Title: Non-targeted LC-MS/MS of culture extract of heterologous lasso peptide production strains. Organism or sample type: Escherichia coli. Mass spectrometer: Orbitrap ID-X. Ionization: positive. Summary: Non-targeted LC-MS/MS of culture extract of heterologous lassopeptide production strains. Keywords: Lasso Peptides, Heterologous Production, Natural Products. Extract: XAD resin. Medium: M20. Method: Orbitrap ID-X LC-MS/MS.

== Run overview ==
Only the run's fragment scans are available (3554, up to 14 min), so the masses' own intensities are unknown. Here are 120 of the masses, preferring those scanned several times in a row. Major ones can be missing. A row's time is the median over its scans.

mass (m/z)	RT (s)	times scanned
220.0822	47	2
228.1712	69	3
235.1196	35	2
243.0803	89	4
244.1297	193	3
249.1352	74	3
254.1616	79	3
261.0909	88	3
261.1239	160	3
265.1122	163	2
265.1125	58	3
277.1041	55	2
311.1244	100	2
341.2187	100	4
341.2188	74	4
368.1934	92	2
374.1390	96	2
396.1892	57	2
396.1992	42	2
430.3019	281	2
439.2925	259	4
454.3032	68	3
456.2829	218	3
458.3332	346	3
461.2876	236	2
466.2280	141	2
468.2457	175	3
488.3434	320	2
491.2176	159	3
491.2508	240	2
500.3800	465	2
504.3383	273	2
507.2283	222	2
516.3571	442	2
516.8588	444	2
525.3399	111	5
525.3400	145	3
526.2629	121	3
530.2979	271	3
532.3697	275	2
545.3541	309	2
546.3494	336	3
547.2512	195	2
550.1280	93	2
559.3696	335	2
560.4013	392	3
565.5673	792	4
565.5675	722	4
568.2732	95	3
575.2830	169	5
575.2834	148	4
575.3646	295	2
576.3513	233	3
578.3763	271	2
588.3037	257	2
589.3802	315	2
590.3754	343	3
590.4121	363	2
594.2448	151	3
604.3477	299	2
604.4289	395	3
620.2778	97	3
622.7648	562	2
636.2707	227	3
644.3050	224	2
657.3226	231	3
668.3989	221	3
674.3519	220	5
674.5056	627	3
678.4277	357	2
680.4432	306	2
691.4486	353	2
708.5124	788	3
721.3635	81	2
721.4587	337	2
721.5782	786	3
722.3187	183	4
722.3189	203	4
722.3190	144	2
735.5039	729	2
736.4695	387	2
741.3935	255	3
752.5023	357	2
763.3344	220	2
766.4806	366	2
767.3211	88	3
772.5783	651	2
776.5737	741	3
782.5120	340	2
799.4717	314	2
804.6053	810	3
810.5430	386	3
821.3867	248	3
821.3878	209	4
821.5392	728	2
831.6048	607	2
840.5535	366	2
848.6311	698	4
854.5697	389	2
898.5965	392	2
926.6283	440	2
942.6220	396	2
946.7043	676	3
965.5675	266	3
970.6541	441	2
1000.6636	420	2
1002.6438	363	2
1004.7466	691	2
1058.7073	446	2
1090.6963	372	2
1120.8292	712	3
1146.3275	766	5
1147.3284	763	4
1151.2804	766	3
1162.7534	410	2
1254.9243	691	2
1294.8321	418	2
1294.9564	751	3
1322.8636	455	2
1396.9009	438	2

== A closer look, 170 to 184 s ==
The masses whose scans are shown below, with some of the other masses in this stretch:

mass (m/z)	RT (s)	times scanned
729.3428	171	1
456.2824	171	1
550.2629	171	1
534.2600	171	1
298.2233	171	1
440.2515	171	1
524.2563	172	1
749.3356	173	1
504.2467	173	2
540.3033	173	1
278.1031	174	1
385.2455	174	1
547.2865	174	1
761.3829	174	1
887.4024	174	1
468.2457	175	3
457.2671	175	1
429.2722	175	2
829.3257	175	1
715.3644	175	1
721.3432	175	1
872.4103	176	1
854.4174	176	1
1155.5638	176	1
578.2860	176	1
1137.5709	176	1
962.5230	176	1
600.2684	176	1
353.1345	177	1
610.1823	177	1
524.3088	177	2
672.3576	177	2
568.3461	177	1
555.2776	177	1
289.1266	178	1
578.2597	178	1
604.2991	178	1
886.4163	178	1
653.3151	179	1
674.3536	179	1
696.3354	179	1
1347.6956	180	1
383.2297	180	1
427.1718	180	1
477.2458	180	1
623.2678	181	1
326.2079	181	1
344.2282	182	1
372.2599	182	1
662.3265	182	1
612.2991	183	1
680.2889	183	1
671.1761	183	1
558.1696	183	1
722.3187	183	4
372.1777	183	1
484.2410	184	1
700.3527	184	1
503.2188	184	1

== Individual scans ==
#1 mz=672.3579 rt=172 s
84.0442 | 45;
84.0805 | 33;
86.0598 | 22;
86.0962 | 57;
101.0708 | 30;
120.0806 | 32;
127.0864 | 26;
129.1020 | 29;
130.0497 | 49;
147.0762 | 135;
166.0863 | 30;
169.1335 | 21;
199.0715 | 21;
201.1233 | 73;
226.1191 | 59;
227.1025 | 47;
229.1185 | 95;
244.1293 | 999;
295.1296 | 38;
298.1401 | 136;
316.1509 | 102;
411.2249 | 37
C29H50N7O11+; most likely C29H49N7O11 as [M+H]+. No structure assigned. (p = 0.99).
Peak assignments:
  m/z 84.0442 C4H6NO+
  m/z 86.0962 C5H12N+
  m/z 130.0497 C5H8NO3+
  m/z 147.0762 C5H11N2O3+
  m/z 201.1233 C9H17N2O3+
  m/z 226.1191 C10H16N3O3+
  m/z 227.1025 C10H15N2O4+
  m/z 229.1185 C10H17N2O4+
  m/z 244.1293 C10H18N3O4+

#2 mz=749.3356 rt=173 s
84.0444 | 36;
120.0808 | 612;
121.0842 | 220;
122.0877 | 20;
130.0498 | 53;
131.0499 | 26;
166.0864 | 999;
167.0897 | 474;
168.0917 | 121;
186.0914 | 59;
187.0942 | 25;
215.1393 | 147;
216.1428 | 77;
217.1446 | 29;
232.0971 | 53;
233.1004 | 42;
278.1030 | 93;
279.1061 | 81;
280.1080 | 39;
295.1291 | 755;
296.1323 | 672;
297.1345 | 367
By mass alone: 130.0498 C5H8NO3+, 120.0808 C8H10N+. Often a marker: 120.0808 (phenylalanine immonium); isomers are possible.

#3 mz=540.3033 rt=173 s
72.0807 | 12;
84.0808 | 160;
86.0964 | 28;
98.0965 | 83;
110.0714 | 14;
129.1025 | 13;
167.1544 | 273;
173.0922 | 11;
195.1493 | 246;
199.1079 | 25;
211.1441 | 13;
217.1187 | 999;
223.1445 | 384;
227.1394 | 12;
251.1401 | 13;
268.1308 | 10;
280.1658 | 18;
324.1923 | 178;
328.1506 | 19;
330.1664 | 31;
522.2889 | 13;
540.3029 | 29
Best ion formula, uncertain: C25H42N5O8+. Another ion of the same compound would help confirm this. (p = 0.59).
Peak assignments:
  m/z 84.0808 C5H10N+
  m/z 98.0965 C6H12N+
  m/z 167.1544 C10H19N2+
  m/z 195.1493 C11H19N2O+
  m/z 217.1187 C9H17N2O4+
  m/z 223.1445 C12H19N2O2+
  m/z 324.1923 C16H26N3O4+
  m/z 540.3029 precursor

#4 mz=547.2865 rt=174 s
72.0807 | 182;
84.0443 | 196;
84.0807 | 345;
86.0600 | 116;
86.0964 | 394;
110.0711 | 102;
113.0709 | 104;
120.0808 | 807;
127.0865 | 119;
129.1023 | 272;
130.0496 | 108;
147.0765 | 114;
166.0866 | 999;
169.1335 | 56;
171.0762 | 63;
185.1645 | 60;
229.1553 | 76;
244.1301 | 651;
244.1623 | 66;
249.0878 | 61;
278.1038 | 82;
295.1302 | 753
Ranked ion formulas (unconfirmed): C24H40N6NaO7+, score 0.08. By mass alone: 171.0762 C7H11N2O3+, 169.1335 C9H17N2O+, 166.0866 C9H12NO2+, 147.0765 C5H11N2O3+, 130.0496 C5H8NO3+, 129.1023 C6H13N2O+, 127.0865 C6H11N2O+, 120.0808 C8H10N+, 113.0709 C5H9N2O+, 110.0711 C5H8N3+, 86.0964 C5H12N+, 86.0600 C4H8NO+, 84.0807 C5H10N+, 84.0443 C4H6NO+, 72.0807 C4H10N+. Often a marker: 120.0808 (phenylalanine immonium), 86.0964 (leucine or isoleucine immonium), 84.0807 (lysine or pipecolate immonium); isomers are possible.

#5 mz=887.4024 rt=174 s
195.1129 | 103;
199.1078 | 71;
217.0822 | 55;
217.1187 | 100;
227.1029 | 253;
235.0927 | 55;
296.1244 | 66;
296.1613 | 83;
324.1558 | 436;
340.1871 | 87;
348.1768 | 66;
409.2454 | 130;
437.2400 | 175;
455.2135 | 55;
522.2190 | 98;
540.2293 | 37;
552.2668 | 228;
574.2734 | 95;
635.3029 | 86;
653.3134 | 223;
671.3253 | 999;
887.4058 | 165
C37H59N8O17+; most likely C37H58N8O17 as [M+H]+. No structure assigned. (p = 0.71).
Peak assignments:
  m/z 195.1129 C10H15N2O2+
  m/z 199.1078 C9H15N2O3+
  m/z 217.0822 C8H13N2O5+
  m/z 217.1187 C9H17N2O4+
  m/z 227.1029 C10H15N2O4+
  m/z 235.0927 C8H15N2O6+
  m/z 296.1244 C13H18N3O5+
  m/z 574.2734 C24H40N5O11+
  m/z 887.4058 precursor

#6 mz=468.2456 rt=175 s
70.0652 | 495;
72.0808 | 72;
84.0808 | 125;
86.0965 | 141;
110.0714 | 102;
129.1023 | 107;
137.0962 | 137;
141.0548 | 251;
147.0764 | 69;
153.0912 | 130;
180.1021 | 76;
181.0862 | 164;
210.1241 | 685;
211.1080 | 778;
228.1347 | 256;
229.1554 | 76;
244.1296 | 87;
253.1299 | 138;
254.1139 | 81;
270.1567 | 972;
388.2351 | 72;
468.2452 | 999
Best ion formula, uncertain: C21H34N5O7+. (p = 0.78).
Peak assignments:
  m/z 70.0652 C4H8N+
  m/z 72.0808 C4H10N+
  m/z 84.0808 C5H10N+
  m/z 86.0965 C5H12N+
  m/z 110.0714 C5H8N3+
  m/z 129.1023 C6H13N2O+
  m/z 137.0962 C9H13O+
  m/z 141.0548 C7H9O3+
  m/z 147.0764 C5H11N2O3+
  m/z 153.0912 C9H13O2+
  m/z 180.1021 C10H14NO2+
  m/z 181.0862 C10H13O3+
  m/z 210.1241 C10H16N3O2+
  m/z 211.1080 C10H15N2O3+
  m/z 228.1347 C10H18N3O3+
  m/z 229.1554 C11H21N2O3+
  m/z 244.1296 C10H18N3O4+
  m/z 253.1299 C11H17N4O3+
  m/z 254.1139 C11H16N3O4+
  m/z 270.1567 C11H20N5O3+
  m/z 388.2351 C20H30N5O3+ loss of CH4O4
  m/z 468.2452 precursor

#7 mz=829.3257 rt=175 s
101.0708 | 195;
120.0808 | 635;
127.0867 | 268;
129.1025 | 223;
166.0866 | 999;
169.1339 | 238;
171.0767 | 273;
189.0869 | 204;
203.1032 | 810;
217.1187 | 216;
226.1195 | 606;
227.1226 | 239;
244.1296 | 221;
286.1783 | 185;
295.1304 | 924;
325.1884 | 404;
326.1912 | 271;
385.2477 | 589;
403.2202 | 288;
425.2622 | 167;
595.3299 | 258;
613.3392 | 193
By mass alone: 171.0767 C7H11N2O3+, 169.1339 C9H17N2O+, 166.0866 C9H12NO2+, 129.1025 C6H13N2O+, 127.0867 C6H11N2O+, 120.0808 C8H10N+, 101.0708 C4H9N2O+. Often a marker: 120.0808 (phenylalanine immonium); isomers are possible.

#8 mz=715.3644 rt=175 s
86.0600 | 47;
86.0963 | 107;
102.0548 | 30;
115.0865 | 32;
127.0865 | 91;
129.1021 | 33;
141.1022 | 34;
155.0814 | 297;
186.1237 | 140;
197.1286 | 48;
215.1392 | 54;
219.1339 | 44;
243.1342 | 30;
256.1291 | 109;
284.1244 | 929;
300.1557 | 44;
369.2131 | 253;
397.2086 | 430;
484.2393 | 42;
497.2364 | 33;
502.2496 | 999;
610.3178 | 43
By mass alone: 155.0814 C7H11N2O2+, 127.0865 C6H11N2O+, 86.0963 C5H12N+.

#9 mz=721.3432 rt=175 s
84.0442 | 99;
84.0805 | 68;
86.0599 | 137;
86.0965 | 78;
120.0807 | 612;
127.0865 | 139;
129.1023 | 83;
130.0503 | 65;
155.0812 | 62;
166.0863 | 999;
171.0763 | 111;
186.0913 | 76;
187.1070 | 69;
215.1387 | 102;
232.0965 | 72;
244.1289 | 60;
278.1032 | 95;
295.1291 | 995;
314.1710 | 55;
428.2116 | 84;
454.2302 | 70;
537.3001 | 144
By mass alone: 171.0763 C7H11N2O3+, 155.0812 C7H11N2O2+, 130.0503 C5H8NO3+, 129.1023 C6H13N2O+, 127.0865 C6H11N2O+, 120.0807 C8H10N+, 86.0965 C5H12N+, 86.0599 C4H8NO+, 84.0805 C5H10N+, 84.0442 C4H6NO+. Often a marker: 120.0807 (phenylalanine immonium); isomers are possible.

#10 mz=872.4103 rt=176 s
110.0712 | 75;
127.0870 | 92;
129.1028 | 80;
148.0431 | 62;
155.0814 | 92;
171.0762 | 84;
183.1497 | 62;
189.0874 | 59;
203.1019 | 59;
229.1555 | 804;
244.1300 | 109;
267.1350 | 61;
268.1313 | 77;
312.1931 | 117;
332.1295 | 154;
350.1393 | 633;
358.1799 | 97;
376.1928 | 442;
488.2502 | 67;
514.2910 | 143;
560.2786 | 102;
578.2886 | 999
By mass alone: 171.0762 C7H11N2O3+, 155.0814 C7H11N2O2+, 129.1028 C6H13N2O+, 127.0870 C6H11N2O+, 110.0712 C5H8N3+.

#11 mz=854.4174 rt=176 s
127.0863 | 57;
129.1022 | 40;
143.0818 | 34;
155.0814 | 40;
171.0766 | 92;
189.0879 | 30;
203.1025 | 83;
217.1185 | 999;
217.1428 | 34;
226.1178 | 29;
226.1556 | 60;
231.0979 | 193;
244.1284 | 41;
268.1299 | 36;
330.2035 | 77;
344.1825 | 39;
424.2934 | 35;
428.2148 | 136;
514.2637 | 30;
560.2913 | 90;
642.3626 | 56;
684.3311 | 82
By mass alone: 171.0766 C7H11N2O3+, 127.0863 C6H11N2O+.

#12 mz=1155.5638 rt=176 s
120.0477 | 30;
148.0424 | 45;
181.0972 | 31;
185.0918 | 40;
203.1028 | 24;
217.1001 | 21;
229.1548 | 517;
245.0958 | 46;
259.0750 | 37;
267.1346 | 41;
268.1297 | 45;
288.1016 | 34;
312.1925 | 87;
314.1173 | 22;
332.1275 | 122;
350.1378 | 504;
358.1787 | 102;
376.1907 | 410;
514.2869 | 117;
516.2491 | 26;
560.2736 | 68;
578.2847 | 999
C48H87N10O18S2+; most likely C24H43N5O9S as [2M+H]+. No structure assigned. Another ion of the same compound would help confirm this. (p = 0.80).
Peak assignments:
  m/z 148.0424 C5H10NO2S+
  m/z 229.1548 C11H21N2O3+

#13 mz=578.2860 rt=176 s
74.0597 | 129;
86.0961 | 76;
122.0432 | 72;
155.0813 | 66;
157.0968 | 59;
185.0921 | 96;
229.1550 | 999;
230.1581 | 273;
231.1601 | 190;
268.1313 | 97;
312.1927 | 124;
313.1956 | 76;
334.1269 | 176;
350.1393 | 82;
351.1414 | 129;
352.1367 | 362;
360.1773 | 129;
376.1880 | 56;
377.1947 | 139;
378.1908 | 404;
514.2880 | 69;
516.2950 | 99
Comes out with scan 12, and together they fit one molecule, C24H43N5O9S, as [2M+H]+ there and [M+H]+ here. So this ion is probably C24H44N5O9S+.
Peak assignments:
  m/z 74.0597 C3H8NO+
  m/z 86.0961 C5H12N+
  m/z 155.0813 C7H11N2O2+
  m/z 157.0968 C7H13N2O2+
  m/z 185.0921 C8H13N2O3+
  m/z 229.1550 C11H21N2O3+
  m/z 312.1927 C15H26N3O4+
  m/z 334.1269 C9H24N3O8S+
  m/z 351.1414 C13H23N2O9+
  m/z 360.1773 C15H26N3O7+
  m/z 377.1947 C21H29O6+
  m/z 378.1908 C20H28NO6+
  m/z 514.2880 C23H40N5O8+ loss of CH4OS

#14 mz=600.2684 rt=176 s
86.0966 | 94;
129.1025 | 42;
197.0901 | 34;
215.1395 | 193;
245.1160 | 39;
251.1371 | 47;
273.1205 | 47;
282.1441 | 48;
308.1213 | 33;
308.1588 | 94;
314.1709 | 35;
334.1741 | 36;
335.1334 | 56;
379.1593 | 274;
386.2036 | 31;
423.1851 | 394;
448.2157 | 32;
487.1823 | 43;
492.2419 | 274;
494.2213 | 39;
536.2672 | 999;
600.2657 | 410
Comes out with scan 12, and together they fit one molecule, C24H43N5O9S, as [2M+H]+ there and [M+Na]+ here. That would make the ion C24H43N5NaO9S+.
Peak assignments:
  m/z 86.0966 C5H12N+
  m/z 129.1025 C6H13N2O+
  m/z 215.1395 C10H19N2O3+
  m/z 251.1371 C11H20N2NaO3+
  m/z 308.1588 C13H23N3NaO4+
  m/z 379.1593 C15H24N4NaO6+
  m/z 487.1823 C18H32N4NaO8S+
  m/z 492.2419 C21H35N5NaO7+
  m/z 600.2657 precursor

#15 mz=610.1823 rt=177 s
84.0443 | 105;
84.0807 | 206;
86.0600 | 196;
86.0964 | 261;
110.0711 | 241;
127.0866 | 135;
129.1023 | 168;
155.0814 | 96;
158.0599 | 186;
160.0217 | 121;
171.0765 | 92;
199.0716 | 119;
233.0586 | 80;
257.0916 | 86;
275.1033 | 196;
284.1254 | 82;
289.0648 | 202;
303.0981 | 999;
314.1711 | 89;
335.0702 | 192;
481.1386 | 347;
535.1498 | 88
Best ion formula, uncertain: C28H33KN3O10+. Another ion of the same compound would help confirm this. (p = 0.69).
Peak assignments:
  m/z 84.0443 C4H6NO+
  m/z 84.0807 C5H10N+
  m/z 86.0600 C4H8NO+
  m/z 86.0964 C5H12N+
  m/z 110.0711 C5H8N3+
  m/z 127.0866 C6H11N2O+
  m/z 129.1023 C6H13N2O+
  m/z 155.0814 C7H11N2O2+
  m/z 158.0599 C10H8NO+
  m/z 171.0765 C7H11N2O3+
  m/z 199.0716 C8H11N2O4+
  m/z 257.0916 C14H13N2O3+
  m/z 275.1033 C14H15N2O4+
  m/z 303.0981 C15H15N2O5+
  m/z 314.1711 C14H24N3O5+
  m/z 481.1386 C23H26KN2O7+
  m/z 535.1498 C26H28KN2O8+ loss of C2H5NO2

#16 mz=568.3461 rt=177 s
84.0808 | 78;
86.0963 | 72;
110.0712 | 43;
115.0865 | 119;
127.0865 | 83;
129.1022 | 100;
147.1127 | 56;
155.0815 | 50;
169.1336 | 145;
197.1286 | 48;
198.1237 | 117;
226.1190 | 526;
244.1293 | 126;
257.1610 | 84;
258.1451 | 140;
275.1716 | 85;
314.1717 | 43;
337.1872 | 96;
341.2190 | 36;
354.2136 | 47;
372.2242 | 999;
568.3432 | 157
[M+H]+ of C26H45N7O7; probably CC(C)C(NC(=O)C1CCCN1)C(=O)N1CCCC1C(=O)NC(CCC(N)=O)C(=O)NC(CCCCN)C(=O)O or a near isomer. (p = 0.73).
Peak assignments:
  m/z 84.0808 C5H10N+
  m/z 86.0963 C5H12N+
  m/z 110.0712 C5H8N3+
  m/z 115.0865 C5H11N2O+
  m/z 127.0865 C6H11N2O+
  m/z 129.1022 C6H13N2O+
  m/z 147.1127 C6H15N2O2+
  m/z 155.0815 C7H11N2O2+
  m/z 169.1336 C9H17N2O+
  m/z 197.1286 C10H17N2O2+
  m/z 198.1237 C9H16N3O2+
  m/z 226.1190 C10H16N3O3+
  m/z 244.1293 C10H18N3O4+
  m/z 257.1610 C11H21N4O3+
  m/z 258.1451 C11H20N3O4+
  m/z 275.1716 C11H23N4O4+
  m/z 314.1717 C14H24N3O5+
  m/z 337.1872 C16H25N4O4+
  m/z 354.2136 C16H28N5O4+
  m/z 372.2242 C16H30N5O5+
  m/z 568.3432 precursor

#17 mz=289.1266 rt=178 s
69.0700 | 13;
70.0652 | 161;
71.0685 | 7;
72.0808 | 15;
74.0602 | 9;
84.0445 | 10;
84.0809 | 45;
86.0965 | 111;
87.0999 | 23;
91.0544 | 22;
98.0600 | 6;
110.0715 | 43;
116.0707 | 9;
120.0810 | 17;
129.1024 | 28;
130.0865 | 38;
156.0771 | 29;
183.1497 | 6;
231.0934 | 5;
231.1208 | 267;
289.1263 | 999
By mass alone: 156.0771 C6H10N3O2+, 130.0865 C6H12NO2+, 129.1024 C6H13N2O+, 120.0810 C8H10N+, 110.0715 C5H8N3+, 91.0544 C7H7+, 86.0965 C5H12N+, 84.0809 C5H10N+, 72.0808 C4H10N+, 70.0652 C4H8N+. Often a marker: 110.0715 (histidine immonium), 86.0965 (leucine or isoleucine immonium), 84.0809 (lysine or pipecolate immonium); isomers are possible.

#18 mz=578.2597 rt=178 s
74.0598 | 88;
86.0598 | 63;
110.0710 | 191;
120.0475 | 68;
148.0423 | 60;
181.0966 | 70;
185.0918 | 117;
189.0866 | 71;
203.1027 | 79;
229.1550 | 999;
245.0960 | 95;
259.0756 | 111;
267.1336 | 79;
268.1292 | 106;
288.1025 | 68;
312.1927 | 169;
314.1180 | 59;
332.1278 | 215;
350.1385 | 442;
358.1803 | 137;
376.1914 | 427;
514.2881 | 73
By mass alone: 110.0710 C5H8N3+, 86.0598 C4H8NO+, 74.0598 C3H8NO+. Often a marker: 110.0710 (histidine immonium); isomers are possible.

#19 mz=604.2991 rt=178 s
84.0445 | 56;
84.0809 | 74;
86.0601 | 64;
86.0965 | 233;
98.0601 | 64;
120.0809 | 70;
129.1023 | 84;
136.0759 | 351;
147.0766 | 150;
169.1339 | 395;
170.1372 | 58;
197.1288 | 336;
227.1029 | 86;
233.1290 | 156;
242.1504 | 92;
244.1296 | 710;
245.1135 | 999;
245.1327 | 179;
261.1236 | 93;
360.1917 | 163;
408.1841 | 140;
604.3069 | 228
C29H42N5O9+; most likely C29H41N5O9 as [M+H]+. No structure assigned. (p = 0.80).
Peak assignments:
  m/z 84.0445 C4H6NO+
  m/z 84.0809 C5H10N+
  m/z 86.0601 C4H8NO+
  m/z 86.0965 C5H12N+
  m/z 98.0601 C5H8NO+
  m/z 120.0809 C8H10N+
  m/z 129.1023 C6H13N2O+
  m/z 136.0759 C8H10NO+
  m/z 147.0766 C5H11N2O3+
  m/z 169.1339 C9H17N2O+
  m/z 197.1288 C10H17N2O2+
  m/z 227.1029 C10H15N2O4+
  m/z 233.1290 C13H17N2O2+
  m/z 242.1504 C11H20N3O3+
  m/z 244.1296 C10H18N3O4+
  m/z 245.1135 C10H17N2O5+
  m/z 261.1236 C14H17N2O3+
  m/z 360.1917 C19H26N3O4+

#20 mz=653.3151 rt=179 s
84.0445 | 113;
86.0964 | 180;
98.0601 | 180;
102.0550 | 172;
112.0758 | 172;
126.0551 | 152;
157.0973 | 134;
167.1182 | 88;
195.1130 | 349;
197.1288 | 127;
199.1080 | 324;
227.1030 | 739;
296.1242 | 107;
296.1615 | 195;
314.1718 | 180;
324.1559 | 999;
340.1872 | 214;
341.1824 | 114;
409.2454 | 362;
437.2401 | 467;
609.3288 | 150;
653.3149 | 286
Ranked ion formulas (unconfirmed): C29H45N6O11+, score 0.43. By mass alone: 167.1182 C9H15N2O+, 157.0973 C7H13N2O2+, 126.0551 C6H8NO2+, 112.0758 C6H10NO+, 102.0550 C4H8NO2+, 98.0601 C5H8NO+, 86.0964 C5H12N+, 84.0445 C4H6NO+. Often a marker: 86.0964 (leucine or isoleucine immonium); isomers are possible.

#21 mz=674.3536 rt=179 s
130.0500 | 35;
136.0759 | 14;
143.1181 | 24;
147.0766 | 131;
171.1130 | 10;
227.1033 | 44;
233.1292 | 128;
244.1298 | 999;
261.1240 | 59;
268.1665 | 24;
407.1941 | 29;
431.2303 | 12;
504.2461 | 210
[M+H]+ of C32H47N7O9; a weak lead is CC(N)C(=O)NC(C(=O)N1CCCC1C(=O)NC(Cc1ccc(O)cc1)C(=O)N1CCCC1C(=O)NC(CCC(N)=O)C(=O)O)C(C)C or something close to it. (p = 0.52).
Peak assignments:
  m/z 147.0766 C5H11N2O3+
  m/z 233.1292 C13H17N2O2+
  m/z 261.1240 C14H17N2O3+
  m/z 504.2461 C24H34N5O7+

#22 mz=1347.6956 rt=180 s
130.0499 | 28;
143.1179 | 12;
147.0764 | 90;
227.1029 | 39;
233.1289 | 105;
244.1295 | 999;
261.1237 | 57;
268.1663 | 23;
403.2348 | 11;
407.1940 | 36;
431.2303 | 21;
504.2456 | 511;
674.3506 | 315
Comes out with scan 21, and the two masses fit one molecule, C32H47N7O9, as [M+H]+ there and [2M+H]+ here. That would make the ion C64H95N14O18+.
Peak assignments:
  m/z 147.0764 C5H11N2O3+
  m/z 233.1289 C13H17N2O2+
  m/z 244.1295 C10H18N3O4+
  m/z 261.1237 C14H17N2O3+

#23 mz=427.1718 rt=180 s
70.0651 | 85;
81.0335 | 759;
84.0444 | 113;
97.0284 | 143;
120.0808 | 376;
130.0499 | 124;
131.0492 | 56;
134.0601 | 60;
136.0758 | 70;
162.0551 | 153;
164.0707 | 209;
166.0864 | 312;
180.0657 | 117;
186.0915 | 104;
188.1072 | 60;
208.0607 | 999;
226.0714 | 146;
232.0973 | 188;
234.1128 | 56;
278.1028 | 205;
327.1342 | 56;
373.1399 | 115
Ranked ion formulas (unconfirmed): C19H27N2O9+, score 0.70. Top candidate: [M+H]+ of C19H26N2O9. If C19H27N2O9+: assigned ions: 373.1399 C19H21N2O6+, 327.1342 C18H19N2O4+, 278.1028 C14H16NO5+, 234.1128 C13H16NO3+, 232.0973 C13H14NO3+, 226.0714 C10H12NO5+, 208.0607 C10H10NO4+, 188.1072 C12H14NO+, 186.0915 C12H12NO+, 180.0657 C9H10NO3+, 166.0864 C9H12NO2+, 164.0707 C9H10NO2+, 162.0551 C9H8NO2+, 136.0758 C8H10NO+, 134.0601 C8H8NO+, 131.0492 C9H7O+, 130.0499 C5H8NO3+, 120.0808 C8H10N+, 97.0284 C5H5O2+, 84.0444 C4H6NO+, 81.0335 C5H5O+, 70.0651 C4H8N+. Neutral losses: 3 H2O to 373.1399.

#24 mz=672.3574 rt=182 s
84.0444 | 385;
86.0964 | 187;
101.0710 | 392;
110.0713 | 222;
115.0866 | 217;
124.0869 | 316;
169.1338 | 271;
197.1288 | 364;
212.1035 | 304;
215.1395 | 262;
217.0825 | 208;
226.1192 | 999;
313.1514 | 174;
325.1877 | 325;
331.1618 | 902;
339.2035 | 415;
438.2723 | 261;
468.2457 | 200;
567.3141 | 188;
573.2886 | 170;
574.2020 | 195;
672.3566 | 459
Best ion formula, uncertain: C29H50N7O11+. (p = 0.56).
Peak assignments:
  m/z 84.0444 C4H6NO+
  m/z 86.0964 C5H12N+
  m/z 101.0710 C4H9N2O+
  m/z 110.0713 C5H8N3+
  m/z 115.0866 C5H11N2O+
  m/z 124.0869 C6H10N3+
  m/z 169.1338 C9H17N2O+
  m/z 197.1288 C10H17N2O2+
  m/z 212.1035 C9H14N3O3+
  m/z 215.1395 C10H19N2O3+
  m/z 226.1192 C10H16N3O3+
  m/z 313.1514 C13H21N4O5+
  m/z 325.1877 C15H25N4O4+
  m/z 331.1618 C13H23N4O6+
  m/z 339.2035 C16H27N4O4+
  m/z 438.2723 C21H36N5O5+
  m/z 567.3141 C26H43N6O8+
  m/z 573.2886 C24H41N6O10+ loss of C5H9NO
  m/z 672.3566 precursor

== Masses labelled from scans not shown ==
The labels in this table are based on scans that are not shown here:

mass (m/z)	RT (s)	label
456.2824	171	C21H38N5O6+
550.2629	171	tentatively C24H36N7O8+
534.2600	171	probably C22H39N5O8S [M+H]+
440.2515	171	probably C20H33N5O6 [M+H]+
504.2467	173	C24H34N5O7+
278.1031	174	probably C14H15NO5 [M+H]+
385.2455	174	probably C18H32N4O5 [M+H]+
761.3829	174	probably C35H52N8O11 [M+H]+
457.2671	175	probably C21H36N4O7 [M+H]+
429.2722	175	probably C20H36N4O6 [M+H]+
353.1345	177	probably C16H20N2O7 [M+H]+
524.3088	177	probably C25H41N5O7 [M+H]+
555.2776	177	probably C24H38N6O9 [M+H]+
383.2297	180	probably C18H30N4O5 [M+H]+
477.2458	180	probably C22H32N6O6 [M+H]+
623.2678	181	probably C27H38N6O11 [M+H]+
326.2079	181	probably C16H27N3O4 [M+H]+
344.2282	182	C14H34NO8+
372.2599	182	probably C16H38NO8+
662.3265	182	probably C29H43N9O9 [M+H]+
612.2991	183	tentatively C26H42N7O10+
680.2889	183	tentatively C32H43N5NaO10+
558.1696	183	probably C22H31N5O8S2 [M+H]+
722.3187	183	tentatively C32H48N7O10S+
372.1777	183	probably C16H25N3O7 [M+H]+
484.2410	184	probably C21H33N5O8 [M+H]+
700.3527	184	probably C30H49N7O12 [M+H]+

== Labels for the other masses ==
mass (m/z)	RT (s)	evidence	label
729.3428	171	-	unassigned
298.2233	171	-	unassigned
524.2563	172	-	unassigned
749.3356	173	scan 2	unassigned
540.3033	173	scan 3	tentatively C25H42N5O8+
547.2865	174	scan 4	unassigned
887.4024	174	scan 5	probably C37H58N8O17 [M+H]+
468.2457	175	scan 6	tentatively C21H34N5O7+
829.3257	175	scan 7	unassigned
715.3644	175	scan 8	unassigned
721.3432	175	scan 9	unassigned
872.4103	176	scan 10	unassigned
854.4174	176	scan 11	unassigned
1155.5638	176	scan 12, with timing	probably [2M+H]+ of the molecule that gives 578.2860 (C24H43N5O9S)
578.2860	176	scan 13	probably C24H43N5O9S [M+H]+
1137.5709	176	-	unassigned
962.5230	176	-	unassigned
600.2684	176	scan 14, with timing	probably [M+Na]+ of the molecule that gives 578.2860 (C24H43N5O9S)
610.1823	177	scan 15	tentatively C28H33KN3O10+
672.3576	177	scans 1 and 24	probably C29H49N7O11 [M+H]+
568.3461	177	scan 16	likely CC(C)C(NC(=O)C1CCCN1)C(=O)N1CCCC1C(=O)NC(CCC(N)=O)C(=O)NC(CCCCN)C(=O)O or an isomer, C26H45N7O7 [M+H]+
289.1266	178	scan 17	unassigned
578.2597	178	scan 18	unassigned
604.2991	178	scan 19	probably C29H41N5O9 [M+H]+
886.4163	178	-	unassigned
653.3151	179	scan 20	unassigned
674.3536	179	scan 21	tentatively CC(N)C(=O)NC(C(=O)N1CCCC1C(=O)NC(Cc1ccc(O)cc1)C(=O)N1CCCC1C(=O)NC(CCC(N)=O)C(=O)O)C(C)C or an isomer, C32H47N7O9 [M+H]+
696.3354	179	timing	probably [M+Na]+ of the molecule that gives 674.3536 (C32H47N7O9)
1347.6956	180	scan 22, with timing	probably [2M+H]+ of the molecule that gives 674.3536 (C32H47N7O9)
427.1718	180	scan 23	unassigned
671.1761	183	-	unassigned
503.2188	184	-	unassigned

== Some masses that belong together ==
- At 176 s, 3 masses probably come from one molecule, C24H43N5O9S: 578.2860 [M+H]+, 600.2684 [M+Na]+ and 1155.5638 [2M+H]+.
- At 179 s, 3 masses probably come from one molecule, tentatively CC(N)C(=O)NC(C(=O)N1CCCC1C(=O)NC(Cc1ccc(O)cc1)C(=O)N1CCCC1C(=O)NC(CCC(N)=O)C(=O)O)C(C)C or an isomer (C32H47N7O9): 674.3536 [M+H]+, 696.3354 [M+Na]+ and 1347.6956 [2M+H]+.